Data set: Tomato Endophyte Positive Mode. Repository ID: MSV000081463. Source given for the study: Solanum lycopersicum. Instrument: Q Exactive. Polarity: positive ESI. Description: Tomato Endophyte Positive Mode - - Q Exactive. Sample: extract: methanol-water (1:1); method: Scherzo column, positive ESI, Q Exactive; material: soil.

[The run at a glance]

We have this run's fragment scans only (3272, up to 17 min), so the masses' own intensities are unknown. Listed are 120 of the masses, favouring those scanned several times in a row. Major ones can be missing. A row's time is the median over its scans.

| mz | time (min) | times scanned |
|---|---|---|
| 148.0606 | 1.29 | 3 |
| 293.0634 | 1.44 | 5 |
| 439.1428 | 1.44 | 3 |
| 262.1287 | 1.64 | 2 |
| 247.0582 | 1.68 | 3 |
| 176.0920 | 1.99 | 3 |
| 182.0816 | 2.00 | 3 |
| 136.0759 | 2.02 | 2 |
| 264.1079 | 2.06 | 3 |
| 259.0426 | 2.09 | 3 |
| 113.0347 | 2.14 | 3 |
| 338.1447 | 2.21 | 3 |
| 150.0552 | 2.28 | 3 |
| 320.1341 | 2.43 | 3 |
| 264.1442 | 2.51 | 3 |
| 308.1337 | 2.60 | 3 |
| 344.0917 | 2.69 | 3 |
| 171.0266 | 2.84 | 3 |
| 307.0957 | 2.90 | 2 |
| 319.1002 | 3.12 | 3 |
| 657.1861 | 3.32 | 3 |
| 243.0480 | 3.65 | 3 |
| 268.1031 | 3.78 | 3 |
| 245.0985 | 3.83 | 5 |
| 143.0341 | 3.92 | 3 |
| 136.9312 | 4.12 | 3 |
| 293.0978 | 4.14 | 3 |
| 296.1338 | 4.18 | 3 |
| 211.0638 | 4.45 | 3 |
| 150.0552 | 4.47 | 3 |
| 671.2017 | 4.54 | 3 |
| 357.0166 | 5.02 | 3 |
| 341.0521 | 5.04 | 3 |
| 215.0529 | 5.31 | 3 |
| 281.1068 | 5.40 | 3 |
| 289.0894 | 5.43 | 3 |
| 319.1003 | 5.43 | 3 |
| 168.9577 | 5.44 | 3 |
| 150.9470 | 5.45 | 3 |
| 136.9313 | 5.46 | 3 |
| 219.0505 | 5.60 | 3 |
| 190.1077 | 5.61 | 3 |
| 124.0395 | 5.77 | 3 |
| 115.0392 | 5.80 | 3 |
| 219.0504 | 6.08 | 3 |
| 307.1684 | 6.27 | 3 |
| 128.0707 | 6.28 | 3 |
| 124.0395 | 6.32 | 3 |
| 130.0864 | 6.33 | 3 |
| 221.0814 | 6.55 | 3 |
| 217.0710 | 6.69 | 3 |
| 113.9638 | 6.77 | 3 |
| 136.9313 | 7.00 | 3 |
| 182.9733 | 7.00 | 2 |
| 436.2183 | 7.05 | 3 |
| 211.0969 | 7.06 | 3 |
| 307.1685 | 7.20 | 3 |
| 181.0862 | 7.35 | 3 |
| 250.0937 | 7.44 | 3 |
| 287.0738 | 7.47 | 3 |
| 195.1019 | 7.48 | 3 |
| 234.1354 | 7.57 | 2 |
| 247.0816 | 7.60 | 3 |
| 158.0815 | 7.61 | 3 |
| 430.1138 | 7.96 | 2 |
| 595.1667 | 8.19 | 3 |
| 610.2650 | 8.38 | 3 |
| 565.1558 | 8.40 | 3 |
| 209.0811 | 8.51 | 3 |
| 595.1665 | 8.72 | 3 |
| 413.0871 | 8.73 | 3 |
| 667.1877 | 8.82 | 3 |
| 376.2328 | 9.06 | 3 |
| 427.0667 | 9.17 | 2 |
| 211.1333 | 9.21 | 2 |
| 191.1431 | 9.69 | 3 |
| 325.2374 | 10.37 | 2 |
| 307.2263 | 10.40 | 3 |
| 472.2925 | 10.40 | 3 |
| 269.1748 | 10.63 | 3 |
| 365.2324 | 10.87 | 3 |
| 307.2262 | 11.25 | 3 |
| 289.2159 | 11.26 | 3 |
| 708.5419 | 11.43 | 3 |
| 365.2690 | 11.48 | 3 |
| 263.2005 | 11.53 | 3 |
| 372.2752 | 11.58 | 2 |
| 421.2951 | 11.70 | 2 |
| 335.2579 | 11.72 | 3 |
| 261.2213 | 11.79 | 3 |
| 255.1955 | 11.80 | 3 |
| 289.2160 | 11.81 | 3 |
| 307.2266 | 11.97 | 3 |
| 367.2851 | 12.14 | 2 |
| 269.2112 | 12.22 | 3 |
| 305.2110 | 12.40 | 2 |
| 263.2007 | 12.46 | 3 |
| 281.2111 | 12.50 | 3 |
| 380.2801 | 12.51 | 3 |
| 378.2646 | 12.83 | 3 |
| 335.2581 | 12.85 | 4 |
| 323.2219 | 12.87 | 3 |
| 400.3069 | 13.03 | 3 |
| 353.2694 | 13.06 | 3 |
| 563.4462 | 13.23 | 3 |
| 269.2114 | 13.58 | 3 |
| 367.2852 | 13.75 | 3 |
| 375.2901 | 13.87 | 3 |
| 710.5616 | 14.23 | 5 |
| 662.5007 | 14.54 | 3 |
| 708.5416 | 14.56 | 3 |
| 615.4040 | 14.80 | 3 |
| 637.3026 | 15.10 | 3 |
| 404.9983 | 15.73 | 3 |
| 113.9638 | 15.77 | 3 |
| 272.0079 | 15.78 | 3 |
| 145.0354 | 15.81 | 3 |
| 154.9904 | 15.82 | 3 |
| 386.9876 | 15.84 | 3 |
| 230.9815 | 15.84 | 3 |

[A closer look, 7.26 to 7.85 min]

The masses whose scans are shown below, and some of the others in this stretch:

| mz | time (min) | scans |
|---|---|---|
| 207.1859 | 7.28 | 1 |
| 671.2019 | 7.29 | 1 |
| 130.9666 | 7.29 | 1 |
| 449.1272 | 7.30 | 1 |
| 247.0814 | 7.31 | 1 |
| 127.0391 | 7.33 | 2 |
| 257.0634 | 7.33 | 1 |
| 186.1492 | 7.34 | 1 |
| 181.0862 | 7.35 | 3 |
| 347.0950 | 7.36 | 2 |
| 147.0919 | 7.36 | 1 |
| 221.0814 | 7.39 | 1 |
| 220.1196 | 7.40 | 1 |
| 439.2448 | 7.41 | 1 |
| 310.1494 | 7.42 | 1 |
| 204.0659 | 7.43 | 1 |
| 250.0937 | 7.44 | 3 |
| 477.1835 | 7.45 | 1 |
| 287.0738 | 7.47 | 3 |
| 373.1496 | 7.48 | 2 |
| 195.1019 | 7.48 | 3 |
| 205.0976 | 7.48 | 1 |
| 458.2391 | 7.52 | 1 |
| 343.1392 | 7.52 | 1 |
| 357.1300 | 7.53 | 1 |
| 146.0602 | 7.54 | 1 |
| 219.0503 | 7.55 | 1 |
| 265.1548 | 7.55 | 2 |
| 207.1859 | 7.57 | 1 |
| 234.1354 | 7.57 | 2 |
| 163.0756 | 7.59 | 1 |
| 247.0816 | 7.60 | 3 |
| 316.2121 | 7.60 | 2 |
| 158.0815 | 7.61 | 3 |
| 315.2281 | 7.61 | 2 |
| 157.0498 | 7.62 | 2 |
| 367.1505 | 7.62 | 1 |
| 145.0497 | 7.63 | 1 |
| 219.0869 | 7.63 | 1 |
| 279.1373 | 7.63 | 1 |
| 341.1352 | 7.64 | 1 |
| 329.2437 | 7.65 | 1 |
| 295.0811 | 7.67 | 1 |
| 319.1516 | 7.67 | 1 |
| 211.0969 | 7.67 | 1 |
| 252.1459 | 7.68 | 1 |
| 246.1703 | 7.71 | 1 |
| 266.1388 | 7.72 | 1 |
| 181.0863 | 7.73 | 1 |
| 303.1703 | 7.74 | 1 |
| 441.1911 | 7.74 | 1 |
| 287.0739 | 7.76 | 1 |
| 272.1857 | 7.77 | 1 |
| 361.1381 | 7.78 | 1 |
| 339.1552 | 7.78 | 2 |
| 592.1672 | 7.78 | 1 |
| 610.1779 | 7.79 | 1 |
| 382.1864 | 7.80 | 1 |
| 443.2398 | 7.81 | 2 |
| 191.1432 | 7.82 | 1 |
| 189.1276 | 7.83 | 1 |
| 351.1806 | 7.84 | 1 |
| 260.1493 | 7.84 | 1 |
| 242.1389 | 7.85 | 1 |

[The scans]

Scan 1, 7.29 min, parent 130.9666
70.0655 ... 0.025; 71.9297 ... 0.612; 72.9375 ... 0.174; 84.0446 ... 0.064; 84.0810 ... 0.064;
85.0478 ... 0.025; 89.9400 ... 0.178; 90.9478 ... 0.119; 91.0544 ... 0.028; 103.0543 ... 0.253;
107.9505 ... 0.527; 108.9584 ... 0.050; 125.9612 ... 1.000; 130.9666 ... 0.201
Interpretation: Reads as inorganic or metal-containing ion. Estimated probability 0.80.

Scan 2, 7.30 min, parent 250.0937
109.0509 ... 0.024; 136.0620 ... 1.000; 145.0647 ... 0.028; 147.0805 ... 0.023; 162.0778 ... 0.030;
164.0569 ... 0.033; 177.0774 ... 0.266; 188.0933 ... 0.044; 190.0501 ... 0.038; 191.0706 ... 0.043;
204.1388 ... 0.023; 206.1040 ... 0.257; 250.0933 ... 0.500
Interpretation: C10H12N5O3+; most likely C10H11N5O3 as [M+H]+. No structure assigned. Estimated probability 0.91.
Peak assignments: 136.0620: C5H6N5+ | 177.0774: C8H9N4O+ | 188.0933: C9H10N5+ | 206.1040: C9H12N5O+ | 250.0933: C10H12N5O3+ precursor

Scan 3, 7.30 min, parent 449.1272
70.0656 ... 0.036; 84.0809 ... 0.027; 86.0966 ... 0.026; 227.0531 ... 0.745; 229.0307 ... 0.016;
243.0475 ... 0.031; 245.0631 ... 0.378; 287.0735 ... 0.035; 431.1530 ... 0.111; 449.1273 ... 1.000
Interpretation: C16H26NaO13+; most likely C16H26O13 as [M+Na]+. No structure assigned. Estimated probability 0.92.
Candidates for C16H26O13 [M+Na]+, with the chance of each: CC(=O)OCC1OC(OC2(CO)OC(CO)C(O)C2OC(C)=O)C(O)C(O)C1O (15%) | CC(=O)OCC1OC(OC2(CO)OC(CO)C(OC(C)=O)C2O)C(O)C(O)C1O (10%) | 6',6''-diacetyl-beta-sophorose, CC(=O)OCC1OC(OC2C(O)OC(COC(C)=O)C(O)C2O)C(O)C(O)C1O (4%) | CC(=O)OCC1OC(CO)(OC2OC(CO)C(O)C(OC(C)=O)C2O)C(O)C1O (4%) | other (67%)
Peak assignments: 227.0531: C8H12NaO6+ | 243.0475: C8H12NaO7+ | 245.0631: C8H14NaO7+ | 287.0735: C10H16NaO8+ | 449.1273: C16H26NaO13+ precursor

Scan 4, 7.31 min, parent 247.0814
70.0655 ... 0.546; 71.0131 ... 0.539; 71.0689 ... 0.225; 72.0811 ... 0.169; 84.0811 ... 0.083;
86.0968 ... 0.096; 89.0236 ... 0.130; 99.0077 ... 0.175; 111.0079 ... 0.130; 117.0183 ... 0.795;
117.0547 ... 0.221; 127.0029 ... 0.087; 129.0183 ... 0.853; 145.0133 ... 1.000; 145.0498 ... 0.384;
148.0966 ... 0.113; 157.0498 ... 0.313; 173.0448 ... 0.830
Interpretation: Fragments with one fitting formula: 127.0029 C5H3O4+, 117.0547 C5H9O3+, 111.0079 C5H3O3+, 99.0077 C4H3O3+, 89.0236 C3H5O3+, 84.0811 C5H10N+, 72.0811 C4H10N+, 71.0131 C3H3O2+, 70.0655 C4H8N+. Possible markers: 70.0655 (proline immonium). No formula scored well. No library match.

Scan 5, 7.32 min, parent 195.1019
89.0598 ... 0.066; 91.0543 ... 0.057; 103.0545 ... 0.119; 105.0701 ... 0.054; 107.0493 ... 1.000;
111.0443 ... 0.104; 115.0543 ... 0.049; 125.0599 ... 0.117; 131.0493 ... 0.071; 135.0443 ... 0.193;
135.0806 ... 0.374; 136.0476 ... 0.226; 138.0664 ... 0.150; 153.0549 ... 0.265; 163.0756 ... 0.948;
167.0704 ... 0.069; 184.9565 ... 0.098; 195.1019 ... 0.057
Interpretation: Tentatively 2,6-Dimethoxy-4-(1-propenyl)phenol, CC=Cc1cc(OC)c(O)c(OC)c1 (C11H14O3, [M+H]+). Estimated probability 0.69.
Candidates for C11H14O3 [M+H]+, with the chance of each: 2,6-Dimethoxy-4-(1-propenyl)phenol, CC=Cc1cc(OC)c(O)c(OC)c1 (69%) | COc1cc2c(c(OC)c1O)CCC2 (4%) | other (27%)
Peak assignments: 91.0543: C7H7+ | 103.0545: C8H7+ | 105.0701: C8H9+ | 107.0493: C7H7O+ | 111.0443: C6H7O2+ | 115.0543: C9H7+ | 125.0599: C7H9O2+ | 131.0493: C9H7O+ | 135.0443: C8H7O2+ | 135.0806: C9H11O+ | 153.0549: C8H9O3+ | 163.0756: C10H11O2+ | 167.0704: C9H11O3+ | 195.1019: C11H15O3+ precursor

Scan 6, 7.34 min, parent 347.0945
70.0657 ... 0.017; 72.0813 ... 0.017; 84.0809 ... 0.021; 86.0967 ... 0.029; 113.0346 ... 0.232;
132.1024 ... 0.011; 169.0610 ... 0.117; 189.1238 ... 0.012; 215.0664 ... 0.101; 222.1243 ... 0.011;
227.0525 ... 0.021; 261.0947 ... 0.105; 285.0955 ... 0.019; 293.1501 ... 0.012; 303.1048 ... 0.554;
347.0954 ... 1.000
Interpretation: C12H20NaO10+; most likely C12H20O10 as [M+Na]+. No structure assigned. Estimated probability 0.98.
Peak assignments: 261.0947: C9H18NaO7+ | 303.1048: C11H20NaO8+ | 347.0954: C12H20NaO10+ precursor

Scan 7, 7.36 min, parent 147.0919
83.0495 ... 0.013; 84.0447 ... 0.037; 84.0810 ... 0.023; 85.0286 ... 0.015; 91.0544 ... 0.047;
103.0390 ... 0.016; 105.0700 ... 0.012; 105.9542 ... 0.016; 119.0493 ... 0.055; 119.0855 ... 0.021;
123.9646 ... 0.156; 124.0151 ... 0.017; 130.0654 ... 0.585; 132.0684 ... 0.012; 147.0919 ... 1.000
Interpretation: C9H11N2+; most likely C9H10N2 as [M+H]+. No structure assigned. Estimated probability 0.97.
Candidates for C9H10N2 [M+H]+, with the chance of each: (1H-Indol-3-yl)methanamine, NCc1c[nH]c2ccccc12 (25%) | other (75%)
Peak assignments: 91.0544: C7H7+ | 130.0654: C9H8N+ | 147.0919: C9H11N2+ precursor

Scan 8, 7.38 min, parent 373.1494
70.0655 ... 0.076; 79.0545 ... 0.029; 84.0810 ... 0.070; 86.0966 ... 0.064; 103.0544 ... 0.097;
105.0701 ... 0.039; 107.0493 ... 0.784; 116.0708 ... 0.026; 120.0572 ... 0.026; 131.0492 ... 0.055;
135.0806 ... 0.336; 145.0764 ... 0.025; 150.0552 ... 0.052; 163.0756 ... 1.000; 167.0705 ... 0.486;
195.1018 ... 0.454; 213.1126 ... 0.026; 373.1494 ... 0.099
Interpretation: C17H25O9+; most likely C17H24O9 as [M+H]+. No structure assigned. Estimated probability 0.75.
Peak assignments: 103.0544: C8H7+ | 107.0493: C7H7O+ | 131.0492: C9H7O+ | 135.0806: C9H11O+ | 163.0756: C10H11O2+ | 167.0705: C9H11O3+ | 195.1018: C11H15O3+ | 373.1494: C17H25O9+ precursor

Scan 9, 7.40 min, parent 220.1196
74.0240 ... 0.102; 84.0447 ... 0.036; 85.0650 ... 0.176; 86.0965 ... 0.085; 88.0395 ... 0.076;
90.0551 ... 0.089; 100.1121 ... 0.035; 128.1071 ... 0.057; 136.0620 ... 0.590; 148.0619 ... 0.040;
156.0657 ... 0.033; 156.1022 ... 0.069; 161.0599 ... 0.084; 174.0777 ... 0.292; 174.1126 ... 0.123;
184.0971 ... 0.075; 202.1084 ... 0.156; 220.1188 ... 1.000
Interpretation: Tentatively Zeatin, CC(=CCNc1nc[nH]c2ncnc1-2)CO or a related isomer (C10H13N5O, [M+H]+). Estimated probability 0.69.
Candidates for C10H13N5O [M+H]+, with the chance of each: Zeatin, CC(=CCNc1nc[nH]c2ncnc1-2)CO (26%) | 5-(7H-purin-6-ylamino)pentan-2-one, CC(=O)CCCNc1ncnc2nc[nH]c12 (5%) | N-(oxolan-2-ylmethyl)-7H-purin-6-amine, c1nc(NCC2CCCO2)c2[nH]cnc2n1 (3%) | other (66%)
Peak assignments: 84.0447: C4H6NO+ | 85.0650: C5H9O+ | 136.0620: C5H6N5+ | 148.0619: C6H6N5+ | 174.0777: C8H8N5+ | 202.1084: C10H12N5+ | 220.1188: C10H14N5O+ precursor

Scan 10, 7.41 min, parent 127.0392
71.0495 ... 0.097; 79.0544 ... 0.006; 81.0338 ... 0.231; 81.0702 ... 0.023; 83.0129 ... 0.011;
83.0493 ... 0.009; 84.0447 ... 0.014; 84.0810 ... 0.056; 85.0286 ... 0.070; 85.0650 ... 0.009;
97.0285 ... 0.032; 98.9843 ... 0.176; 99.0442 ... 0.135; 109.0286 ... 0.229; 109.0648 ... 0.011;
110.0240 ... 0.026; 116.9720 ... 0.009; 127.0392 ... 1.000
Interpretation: Mass differences fit H2O to 109.0286, CO to 99.0442, C2H2O to 85.0286, CH2O2 to 81.0338. Fragments with one fitting formula: 109.0286 C6H5O2+, 99.0442 C5H7O2+, 97.0285 C5H5O2+, 85.0286 C4H5O2+, 81.0338 C5H5O+, 71.0495 C4H7O+. No formula scored well. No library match.

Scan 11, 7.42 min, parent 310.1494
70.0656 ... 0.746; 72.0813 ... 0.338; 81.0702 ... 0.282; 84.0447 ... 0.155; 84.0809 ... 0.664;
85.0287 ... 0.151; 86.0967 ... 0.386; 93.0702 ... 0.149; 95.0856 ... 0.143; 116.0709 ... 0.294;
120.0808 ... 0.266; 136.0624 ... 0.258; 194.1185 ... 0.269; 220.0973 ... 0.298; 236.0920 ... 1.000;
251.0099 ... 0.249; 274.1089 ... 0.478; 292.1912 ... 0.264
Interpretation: Fragments with one fitting formula: 116.0709 C5H10NO2+, 95.0856 C7H11+, 93.0702 C7H9+, 86.0967 C5H12N+, 85.0287 C4H5O2+, 84.0809 C5H10N+, 84.0447 C4H6NO+, 81.0702 C6H9+, 72.0813 C4H10N+, 70.0656 C4H8N+. Possible markers: 86.0967 (leucine or isoleucine immonium), 84.0809 (lysine or pipecolate immonium), 84.0447 (glutamate or glutamine fragment). No formula scored well. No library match.

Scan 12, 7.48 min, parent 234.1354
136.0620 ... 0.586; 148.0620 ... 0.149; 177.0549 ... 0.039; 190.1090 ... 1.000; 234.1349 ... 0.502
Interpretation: C11H16N5O+; most likely C11H15N5O as [M+H]+. No structure assigned. Estimated probability 0.96.
Peak assignments: 136.0620: C5H6N5+ | 148.0620: C6H6N5+ | 190.1090: C9H12N5+ | 234.1349: C11H16N5O+ precursor

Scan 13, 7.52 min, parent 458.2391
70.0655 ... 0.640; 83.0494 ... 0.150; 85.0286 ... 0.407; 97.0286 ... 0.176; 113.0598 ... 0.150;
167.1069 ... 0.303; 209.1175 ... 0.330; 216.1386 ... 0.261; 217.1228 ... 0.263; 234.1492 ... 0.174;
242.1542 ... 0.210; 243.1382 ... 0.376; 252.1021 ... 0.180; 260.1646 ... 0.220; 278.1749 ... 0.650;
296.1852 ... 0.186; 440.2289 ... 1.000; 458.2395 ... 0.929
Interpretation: Ion formula C22H36NO9+; adduct and structure open. Estimated probability 0.94.
Peak assignments: 70.0655: C4H8N+ | 83.0494: C5H7O+ | 85.0286: C4H5O2+ | 97.0286: C5H5O2+ | 113.0598: C6H9O2+ | 167.1069: C10H15O2+ | 209.1175: C12H17O3+ | 216.1386: C14H18NO+ | 217.1228: C14H17O2+ | 234.1492: C14H20NO2+ | 242.1542: C16H20NO+ | 243.1382: C16H19O2+ | 260.1646: C16H22NO2+ | 278.1749: C16H24NO3+ | 296.1852: C16H26NO4+ | 440.2289: C22H34NO8+ | 458.2395: C22H36NO9+ precursor

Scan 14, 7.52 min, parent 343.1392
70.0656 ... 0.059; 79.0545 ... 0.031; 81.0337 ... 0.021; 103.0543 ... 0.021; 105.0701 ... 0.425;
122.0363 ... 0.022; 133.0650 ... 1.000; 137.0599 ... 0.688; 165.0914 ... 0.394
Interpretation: Ion formula C16H23O8+; adduct and structure open. Estimated probability 0.98.
Peak assignments: 105.0701: C8H9+ | 133.0650: C9H9O+ | 137.0599: C8H9O2+ | 165.0914: C10H13O2+

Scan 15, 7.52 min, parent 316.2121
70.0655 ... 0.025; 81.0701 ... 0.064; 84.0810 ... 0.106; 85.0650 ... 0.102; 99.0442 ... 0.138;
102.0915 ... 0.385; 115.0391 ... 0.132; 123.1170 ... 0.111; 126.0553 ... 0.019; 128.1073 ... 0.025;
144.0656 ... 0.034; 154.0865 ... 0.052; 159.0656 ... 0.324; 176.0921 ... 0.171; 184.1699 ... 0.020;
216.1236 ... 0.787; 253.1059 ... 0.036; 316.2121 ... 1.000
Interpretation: Tentatively COC(=O)CCC(=O)OCCN1C(C)(C)CC(O)CC1(C)C (C16H29NO5, [M+H]+). Estimated probability 0.64.
Candidates for C16H29NO5 [M+H]+, with the chance of each: COC(=O)CCC(=O)OCCN1C(C)(C)CC(O)CC1(C)C (64%) | C=C(CC(=O)OC)OOCCN1C(C)(C)CC(O)CC1(C)C (6%) | COC(=O)CCC(=O)OCCN1C(C)(C)CCC(O)C1(C)C (3%) | other (27%)
Peak assignments: 81.0701: C6H9+ | 84.0810: C5H10N+ | 85.0650: C5H9O+ | 99.0442: C5H7O2+ | 102.0915: C5H12NO+ | 115.0391: C5H7O3+ | 123.1170: C9H15+ | 144.0656: C6H10NO3+ | 154.0865: C8H12NO2+ | 159.0656: C7H11O4+ | 176.0921: C7H14NO4+ | 216.1236: C10H18NO4+ | 316.2121: C16H30NO5+ precursor

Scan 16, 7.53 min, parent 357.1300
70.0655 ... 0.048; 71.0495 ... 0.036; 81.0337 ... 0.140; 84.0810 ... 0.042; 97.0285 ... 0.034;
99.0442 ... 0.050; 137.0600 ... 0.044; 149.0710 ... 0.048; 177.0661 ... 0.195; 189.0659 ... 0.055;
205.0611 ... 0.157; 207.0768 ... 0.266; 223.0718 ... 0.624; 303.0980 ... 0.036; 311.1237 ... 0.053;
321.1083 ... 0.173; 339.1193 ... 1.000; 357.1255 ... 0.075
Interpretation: Best formula C15H20N2O8 as [M+H]+; not identified further.
Peak assignments: 70.0655: C4H8N+ | 81.0337: C5H5O+ | 84.0810: C5H10N+ | 99.0442: C5H7O2+ | 137.0600: C8H9O2+ | 149.0710: C8H9N2O+ | 177.0661: C9H9N2O2+ | 189.0659: C10H9N2O2+ | 205.0611: C10H9N2O3+ | 207.0768: C10H11N2O3+ | 223.0718: C10H11N2O4+ | 311.1237: C14H19N2O6+ | 321.1083: C15H17N2O6+ | 339.1193: C15H19N2O7+

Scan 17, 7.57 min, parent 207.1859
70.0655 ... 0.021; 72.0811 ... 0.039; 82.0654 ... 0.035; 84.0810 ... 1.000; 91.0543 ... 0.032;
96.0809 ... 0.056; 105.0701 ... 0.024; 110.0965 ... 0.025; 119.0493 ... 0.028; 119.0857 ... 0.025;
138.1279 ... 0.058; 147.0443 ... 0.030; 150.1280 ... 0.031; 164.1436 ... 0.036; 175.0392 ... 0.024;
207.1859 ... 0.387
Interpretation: C13H23N2+; most likely C13H22N2 as [M+H]+. No structure assigned. Estimated probability 0.86.
Peak assignments: 84.0810: C5H10N+ | 96.0809: C6H10N+ | 138.1279: C9H16N+ | 207.1859: C13H23N2+ precursor

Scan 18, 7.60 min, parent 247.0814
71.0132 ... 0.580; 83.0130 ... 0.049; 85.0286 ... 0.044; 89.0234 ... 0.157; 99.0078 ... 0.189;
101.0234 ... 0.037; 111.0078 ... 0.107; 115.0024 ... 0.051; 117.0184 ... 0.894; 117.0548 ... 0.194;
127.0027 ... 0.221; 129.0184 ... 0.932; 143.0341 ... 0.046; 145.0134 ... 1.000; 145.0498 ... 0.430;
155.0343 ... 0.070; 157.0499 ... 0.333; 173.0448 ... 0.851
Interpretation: Ion formula C10H15O7+; adduct and structure open. Estimated probability 0.98.
Peak assignments: 71.0132: C3H3O2+ | 83.0130: C4H3O2+ | 85.0286: C4H5O2+ | 89.0234: C3H5O3+ | 99.0078: C4H3O3+ | 111.0078: C5H3O3+ | 115.0024: C4H3O4+ | 117.0184: C4H5O4+ | 117.0548: C5H9O3+ | 127.0027: C5H3O4+ | 129.0184: C5H5O4+ | 143.0341: C6H7O4+ | 145.0134: C5H5O5+ | 145.0498: C6H9O4+ | 155.0343: C7H7O4+ | 157.0499: C7H9O4+ | 173.0448: C7H9O5+

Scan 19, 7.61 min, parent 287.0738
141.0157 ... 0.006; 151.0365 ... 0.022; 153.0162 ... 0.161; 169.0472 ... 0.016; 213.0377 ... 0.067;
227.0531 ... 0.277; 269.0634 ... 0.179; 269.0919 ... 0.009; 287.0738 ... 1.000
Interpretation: C10H16NaO8+; most likely C10H16O8 as [M+Na]+. No structure assigned. Estimated probability 0.99.
Peak assignments: 151.0365: C6H8NaO3+ | 153.0162: C5H6NaO4+ | 169.0472: C6H10NaO4+ | 213.0377: C7H10NaO6+ | 227.0531: C8H12NaO6+ | 269.0634: C10H14NaO7+ | 287.0738: C10H16NaO8+ precursor

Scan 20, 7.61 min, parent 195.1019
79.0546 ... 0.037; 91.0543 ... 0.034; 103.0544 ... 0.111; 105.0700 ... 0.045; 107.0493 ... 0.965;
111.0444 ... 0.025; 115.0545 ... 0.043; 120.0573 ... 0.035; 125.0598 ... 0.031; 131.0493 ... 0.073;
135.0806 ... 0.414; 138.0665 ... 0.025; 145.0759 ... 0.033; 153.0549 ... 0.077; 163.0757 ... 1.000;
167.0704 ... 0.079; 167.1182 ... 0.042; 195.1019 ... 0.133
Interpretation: Ion formula C11H15O3+; adduct and structure open. Estimated probability 1.00.
Peak assignments: 103.0544: C8H7+ | 105.0700: C8H9+ | 107.0493: C7H7O+ | 115.0545: C9H7+ | 131.0493: C9H7O+ | 135.0806: C9H11O+ | 153.0549: C8H9O3+ | 163.0757: C10H11O2+ | 167.0704: C9H11O3+ | 195.1019: C11H15O3+ precursor

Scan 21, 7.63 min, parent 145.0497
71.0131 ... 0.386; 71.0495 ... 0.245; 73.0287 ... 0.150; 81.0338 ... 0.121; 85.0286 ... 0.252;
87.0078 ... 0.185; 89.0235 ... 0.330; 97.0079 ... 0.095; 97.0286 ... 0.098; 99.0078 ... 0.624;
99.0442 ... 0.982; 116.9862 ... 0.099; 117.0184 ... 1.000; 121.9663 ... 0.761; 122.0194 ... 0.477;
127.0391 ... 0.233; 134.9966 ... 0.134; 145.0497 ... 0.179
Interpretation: Ion formula C6H9O4+; adduct and structure open. Estimated probability 0.99.
Peak assignments: 71.0131: C3H3O2+ | 71.0495: C4H7O+ | 73.0287: C3H5O2+ | 81.0338: C5H5O+ | 85.0286: C4H5O2+ | 87.0078: C3H3O3+ | 89.0235: C3H5O3+ | 97.0286: C5H5O2+ | 99.0078: C4H3O3+ | 99.0442: C5H7O2+ | 117.0184: C4H5O4+ | 127.0391: C6H7O3+ | 145.0497: C6H9O4+ precursor

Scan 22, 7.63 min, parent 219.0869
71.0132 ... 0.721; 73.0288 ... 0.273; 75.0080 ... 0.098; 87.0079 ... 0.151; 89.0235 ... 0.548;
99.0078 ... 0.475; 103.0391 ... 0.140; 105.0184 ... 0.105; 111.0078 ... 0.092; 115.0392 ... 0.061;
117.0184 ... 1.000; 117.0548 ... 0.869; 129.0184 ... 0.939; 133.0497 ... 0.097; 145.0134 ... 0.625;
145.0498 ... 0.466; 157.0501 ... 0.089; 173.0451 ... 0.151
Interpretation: C9H15O6+; most likely C9H14O6 as [M+H]+. No structure assigned. Estimated probability 0.81.
Peak assignments: 71.0132: C3H3O2+ | 73.0288: C3H5O2+ | 75.0080: C2H3O3+ | 87.0079: C3H3O3+ | 89.0235: C3H5O3+ | 99.0078: C4H3O3+ | 103.0391: C4H7O3+ | 105.0184: C3H5O4+ | 111.0078: C5H3O3+ | 115.0392: C5H7O3+ | 117.0184: C4H5O4+ | 117.0548: C5H9O3+ | 129.0184: C5H5O4+ | 133.0497: C5H9O4+ | 145.0134: C5H5O5+ | 145.0498: C6H9O4+ | 157.0501: C7H9O4+ | 173.0451: C7H9O5+

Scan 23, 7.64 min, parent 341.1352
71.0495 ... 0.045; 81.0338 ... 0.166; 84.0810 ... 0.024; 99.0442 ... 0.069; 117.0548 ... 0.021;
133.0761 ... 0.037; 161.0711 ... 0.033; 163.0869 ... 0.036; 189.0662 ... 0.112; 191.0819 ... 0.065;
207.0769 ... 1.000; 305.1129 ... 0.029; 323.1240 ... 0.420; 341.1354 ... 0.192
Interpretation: C15H21N2O7+; most likely C15H20N2O7 as [M+H]+. No structure assigned. Estimated probability 0.97.
Peak assignments: 71.0495: C4H7O+ | 81.0338: C5H5O+ | 99.0442: C5H7O2+ | 189.0662: C10H9N2O2+ | 191.0819: C10H11N2O2+ | 207.0769: C10H11N2O3+ | 323.1240: C15H19N2O6+ | 341.1354: C15H21N2O7+ precursor

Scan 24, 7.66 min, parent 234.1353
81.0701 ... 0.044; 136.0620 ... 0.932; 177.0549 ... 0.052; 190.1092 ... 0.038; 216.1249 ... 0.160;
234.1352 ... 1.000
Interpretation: Ion formula C11H16N5O+; adduct and structure open. Estimated probability 0.99. Class: Imidazopyrimidines.
Peak assignments: 81.0701: C6H9+ | 136.0620: C5H6N5+ | 190.1092: C9H12N5+ | 216.1249: C11H14N5+ | 234.1352: C11H16N5O+ precursor

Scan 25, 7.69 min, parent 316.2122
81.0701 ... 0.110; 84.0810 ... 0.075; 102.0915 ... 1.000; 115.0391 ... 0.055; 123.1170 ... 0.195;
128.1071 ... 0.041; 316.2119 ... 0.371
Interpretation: C16H30NO5+; most likely C16H29NO5 as [M+H]+. No structure assigned. Estimated probability 0.91. Class: Fatty Acyls.
Candidates for C16H29NO5 [M+H]+, with the chance of each: COC(=O)CCC(=O)OCCN1C(C)(C)CC(O)CC1(C)C (11%) | CC1(C)CC(OC(=O)CCCC(=O)O)CC(C)(C)N1CCO (in silico) (3%) | COC(=O)CCC(=O)OC1CC(C)(C)N(CCO)C(C)(C)C1 (in silico) (3%) | other (83%)
Peak assignments: 81.0701: C6H9+ | 84.0810: C5H10N+ | 102.0915: C5H12NO+ | 115.0391: C5H7O3+ | 123.1170: C9H15+ | 128.1071: C7H14NO+ | 316.2119: C16H30NO5+ precursor

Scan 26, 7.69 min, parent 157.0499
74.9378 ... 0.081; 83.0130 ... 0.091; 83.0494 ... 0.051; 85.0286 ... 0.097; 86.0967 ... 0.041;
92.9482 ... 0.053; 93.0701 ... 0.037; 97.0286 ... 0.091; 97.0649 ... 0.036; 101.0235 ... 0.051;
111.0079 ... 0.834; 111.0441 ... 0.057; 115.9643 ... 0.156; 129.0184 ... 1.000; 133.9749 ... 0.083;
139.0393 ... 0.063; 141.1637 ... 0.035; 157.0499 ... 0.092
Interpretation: Ion formula C7H9O4+; adduct and structure open. Estimated probability 1.00.
Peak assignments: 83.0130: C4H3O2+ | 83.0494: C5H7O+ | 85.0286: C4H5O2+ | 97.0286: C5H5O2+ | 101.0235: C4H5O3+ | 111.0079: C5H3O3+ | 111.0441: C6H7O2+ | 129.0184: C5H5O4+ | 139.0393: C7H7O3+ | 157.0499: C7H9O4+ precursor

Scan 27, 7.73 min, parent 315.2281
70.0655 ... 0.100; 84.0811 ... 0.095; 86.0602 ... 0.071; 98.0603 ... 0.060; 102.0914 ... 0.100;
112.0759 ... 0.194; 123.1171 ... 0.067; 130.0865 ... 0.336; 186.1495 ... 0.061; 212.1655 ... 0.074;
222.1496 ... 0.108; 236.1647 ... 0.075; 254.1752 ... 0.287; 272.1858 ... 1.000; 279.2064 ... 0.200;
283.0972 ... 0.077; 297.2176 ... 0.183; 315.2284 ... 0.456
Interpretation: Ion formula C16H31N2O4+; adduct and structure open. Estimated probability 0.94.
Peak assignments: 70.0655: C4H8N+ | 84.0811: C5H10N+ | 86.0602: C4H8NO+ | 98.0603: C5H8NO+ | 102.0914: C5H12NO+ | 112.0759: C6H10NO+ | 123.1171: C9H15+ | 130.0865: C6H12NO2+ | 186.1495: C10H20NO2+ | 212.1655: C12H22NO2+ | 222.1496: C13H20NO2+ | 236.1647: C14H22NO2+ | 254.1752: C14H24NO3+ | 272.1858: C14H26NO4+ | 279.2064: C16H27N2O2+ | 297.2176: C16H29N2O3+ | 315.2284: C16H31N2O4+ precursor

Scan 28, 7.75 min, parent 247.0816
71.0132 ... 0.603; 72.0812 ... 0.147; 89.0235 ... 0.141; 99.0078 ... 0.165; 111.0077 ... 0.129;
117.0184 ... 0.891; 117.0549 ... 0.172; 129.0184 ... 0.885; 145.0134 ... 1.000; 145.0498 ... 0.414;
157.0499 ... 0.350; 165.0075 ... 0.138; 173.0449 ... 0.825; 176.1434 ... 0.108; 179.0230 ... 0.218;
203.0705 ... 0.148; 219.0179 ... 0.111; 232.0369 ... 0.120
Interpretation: C10H15O7+; most likely C10H14O7 as [M+H]+. No structure assigned. Estimated probability 0.94.
Peak assignments: 71.0132: C3H3O2+ | 89.0235: C3H5O3+ | 99.0078: C4H3O3+ | 111.0077: C5H3O3+ | 117.0184: C4H5O4+ | 117.0549: C5H9O3+ | 129.0184: C5H5O4+ | 145.0134: C5H5O5+ | 145.0498: C6H9O4+ | 157.0499: C7H9O4+ | 173.0449: C7H9O5+

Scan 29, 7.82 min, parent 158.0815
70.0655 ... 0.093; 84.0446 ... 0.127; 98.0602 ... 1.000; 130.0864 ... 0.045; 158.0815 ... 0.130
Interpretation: Ion formula C7H12NO3+; adduct and structure open. Estimated probability 0.99.
Peak assignments: 70.0655: C4H8N+ | 84.0446: C4H6NO+ | 98.0602: C5H8NO+ | 130.0864: C6H12NO2+ | 158.0815: C7H12NO3+ precursor

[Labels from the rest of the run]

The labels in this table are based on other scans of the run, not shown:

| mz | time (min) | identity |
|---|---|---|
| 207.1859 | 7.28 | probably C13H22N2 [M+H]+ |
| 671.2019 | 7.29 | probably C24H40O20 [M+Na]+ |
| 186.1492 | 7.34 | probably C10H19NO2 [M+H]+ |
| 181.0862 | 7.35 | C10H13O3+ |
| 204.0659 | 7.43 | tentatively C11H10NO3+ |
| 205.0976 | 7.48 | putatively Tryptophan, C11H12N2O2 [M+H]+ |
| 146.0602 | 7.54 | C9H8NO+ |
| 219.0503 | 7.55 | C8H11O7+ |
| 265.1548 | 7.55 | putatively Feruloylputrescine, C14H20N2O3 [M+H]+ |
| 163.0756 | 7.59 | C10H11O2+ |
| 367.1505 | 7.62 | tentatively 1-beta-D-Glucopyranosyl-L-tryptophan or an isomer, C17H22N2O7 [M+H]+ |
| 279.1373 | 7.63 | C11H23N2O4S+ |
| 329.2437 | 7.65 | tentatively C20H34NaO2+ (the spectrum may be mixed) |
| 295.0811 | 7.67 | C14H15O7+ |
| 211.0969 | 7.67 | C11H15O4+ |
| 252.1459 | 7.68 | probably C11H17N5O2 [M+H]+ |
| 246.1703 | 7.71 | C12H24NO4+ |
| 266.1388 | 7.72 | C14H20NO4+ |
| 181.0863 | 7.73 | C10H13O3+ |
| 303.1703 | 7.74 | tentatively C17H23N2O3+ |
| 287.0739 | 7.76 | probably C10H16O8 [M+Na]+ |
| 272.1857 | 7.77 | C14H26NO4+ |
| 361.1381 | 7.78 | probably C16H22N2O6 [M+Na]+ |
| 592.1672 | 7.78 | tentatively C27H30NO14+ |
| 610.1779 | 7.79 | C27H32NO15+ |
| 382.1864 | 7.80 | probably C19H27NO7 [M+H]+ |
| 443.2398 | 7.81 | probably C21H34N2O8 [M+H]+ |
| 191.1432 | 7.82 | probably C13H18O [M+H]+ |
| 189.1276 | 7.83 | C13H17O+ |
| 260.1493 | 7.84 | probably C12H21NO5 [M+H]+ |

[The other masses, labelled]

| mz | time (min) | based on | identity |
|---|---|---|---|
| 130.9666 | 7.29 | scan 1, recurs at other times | probably an inorganic or metal-containing ion (perhaps background, or a peak's tail) |
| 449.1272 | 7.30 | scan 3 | probably C16H26O13 [M+Na]+ |
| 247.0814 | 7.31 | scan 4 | not assigned |
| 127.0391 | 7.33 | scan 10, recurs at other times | not assigned (perhaps background, or a peak's tail) |
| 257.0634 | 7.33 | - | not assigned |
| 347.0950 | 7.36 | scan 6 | probably C12H20O10 [M+Na]+ |
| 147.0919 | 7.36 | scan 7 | probably C9H10N2 [M+H]+ |
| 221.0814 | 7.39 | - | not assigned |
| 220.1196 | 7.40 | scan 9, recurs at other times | tentatively Zeatin or an isomer, C10H13N5O [M+H]+ (perhaps background, or a peak's tail) |
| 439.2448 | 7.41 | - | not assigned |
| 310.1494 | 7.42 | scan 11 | not assigned |
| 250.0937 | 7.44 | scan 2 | probably C10H11N5O3 [M+H]+ |
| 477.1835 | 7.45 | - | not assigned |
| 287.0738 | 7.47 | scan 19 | probably C10H16O8 [M+Na]+ |
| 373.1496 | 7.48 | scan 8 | probably C17H24O9 [M+H]+ |
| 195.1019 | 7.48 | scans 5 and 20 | tentatively 2,6-Dimethoxy-4-(1-propenyl)phenol, C11H14O3 [M+H]+ |
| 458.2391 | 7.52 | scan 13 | C22H36NO9+ |
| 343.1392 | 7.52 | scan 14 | C16H23O8+ |
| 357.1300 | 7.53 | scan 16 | probably C15H20N2O8 [M+H]+ |
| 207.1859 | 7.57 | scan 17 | probably C13H22N2 [M+H]+ |
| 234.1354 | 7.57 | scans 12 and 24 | probably C11H15N5O [M+H]+ |
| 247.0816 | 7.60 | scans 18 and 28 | probably C10H14O7 [M+H]+ |
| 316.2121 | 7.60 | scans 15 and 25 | tentatively COC(=O)CCC(=O)OCCN1C(C)(C)CC(O)CC1(C)C, C16H29NO5 [M+H]+, usually a lab contaminant |
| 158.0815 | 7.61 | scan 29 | C7H12NO3+ |
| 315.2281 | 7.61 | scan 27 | C16H31N2O4+ |
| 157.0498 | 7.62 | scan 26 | C7H9O4+ |
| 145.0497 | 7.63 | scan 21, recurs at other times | C6H9O4+ (perhaps background, or a peak's tail) |
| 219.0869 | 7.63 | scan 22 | probably C9H14O6 [M+H]+ |
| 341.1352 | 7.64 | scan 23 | probably C15H20N2O7 [M+H]+ |
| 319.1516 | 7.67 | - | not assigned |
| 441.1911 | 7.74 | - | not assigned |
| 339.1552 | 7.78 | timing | probably [M+H]+ of the molecule that gives 361.1381 (C16H22N2O6) |
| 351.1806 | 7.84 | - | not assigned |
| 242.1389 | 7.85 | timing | probably [M+H-H2O]+ of the molecule that gives 260.1493 (C12H21NO5) |

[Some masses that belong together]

- At 7.78 min, 2 masses probably come from one molecule, C16H22N2O6: 361.1381 [M+Na]+ and 339.1552 [M+H]+.
- At 7.84 min, 2 masses probably come from one molecule, C12H21NO5: 260.1493 [M+H]+ and 242.1389 [M+H-H2O]+.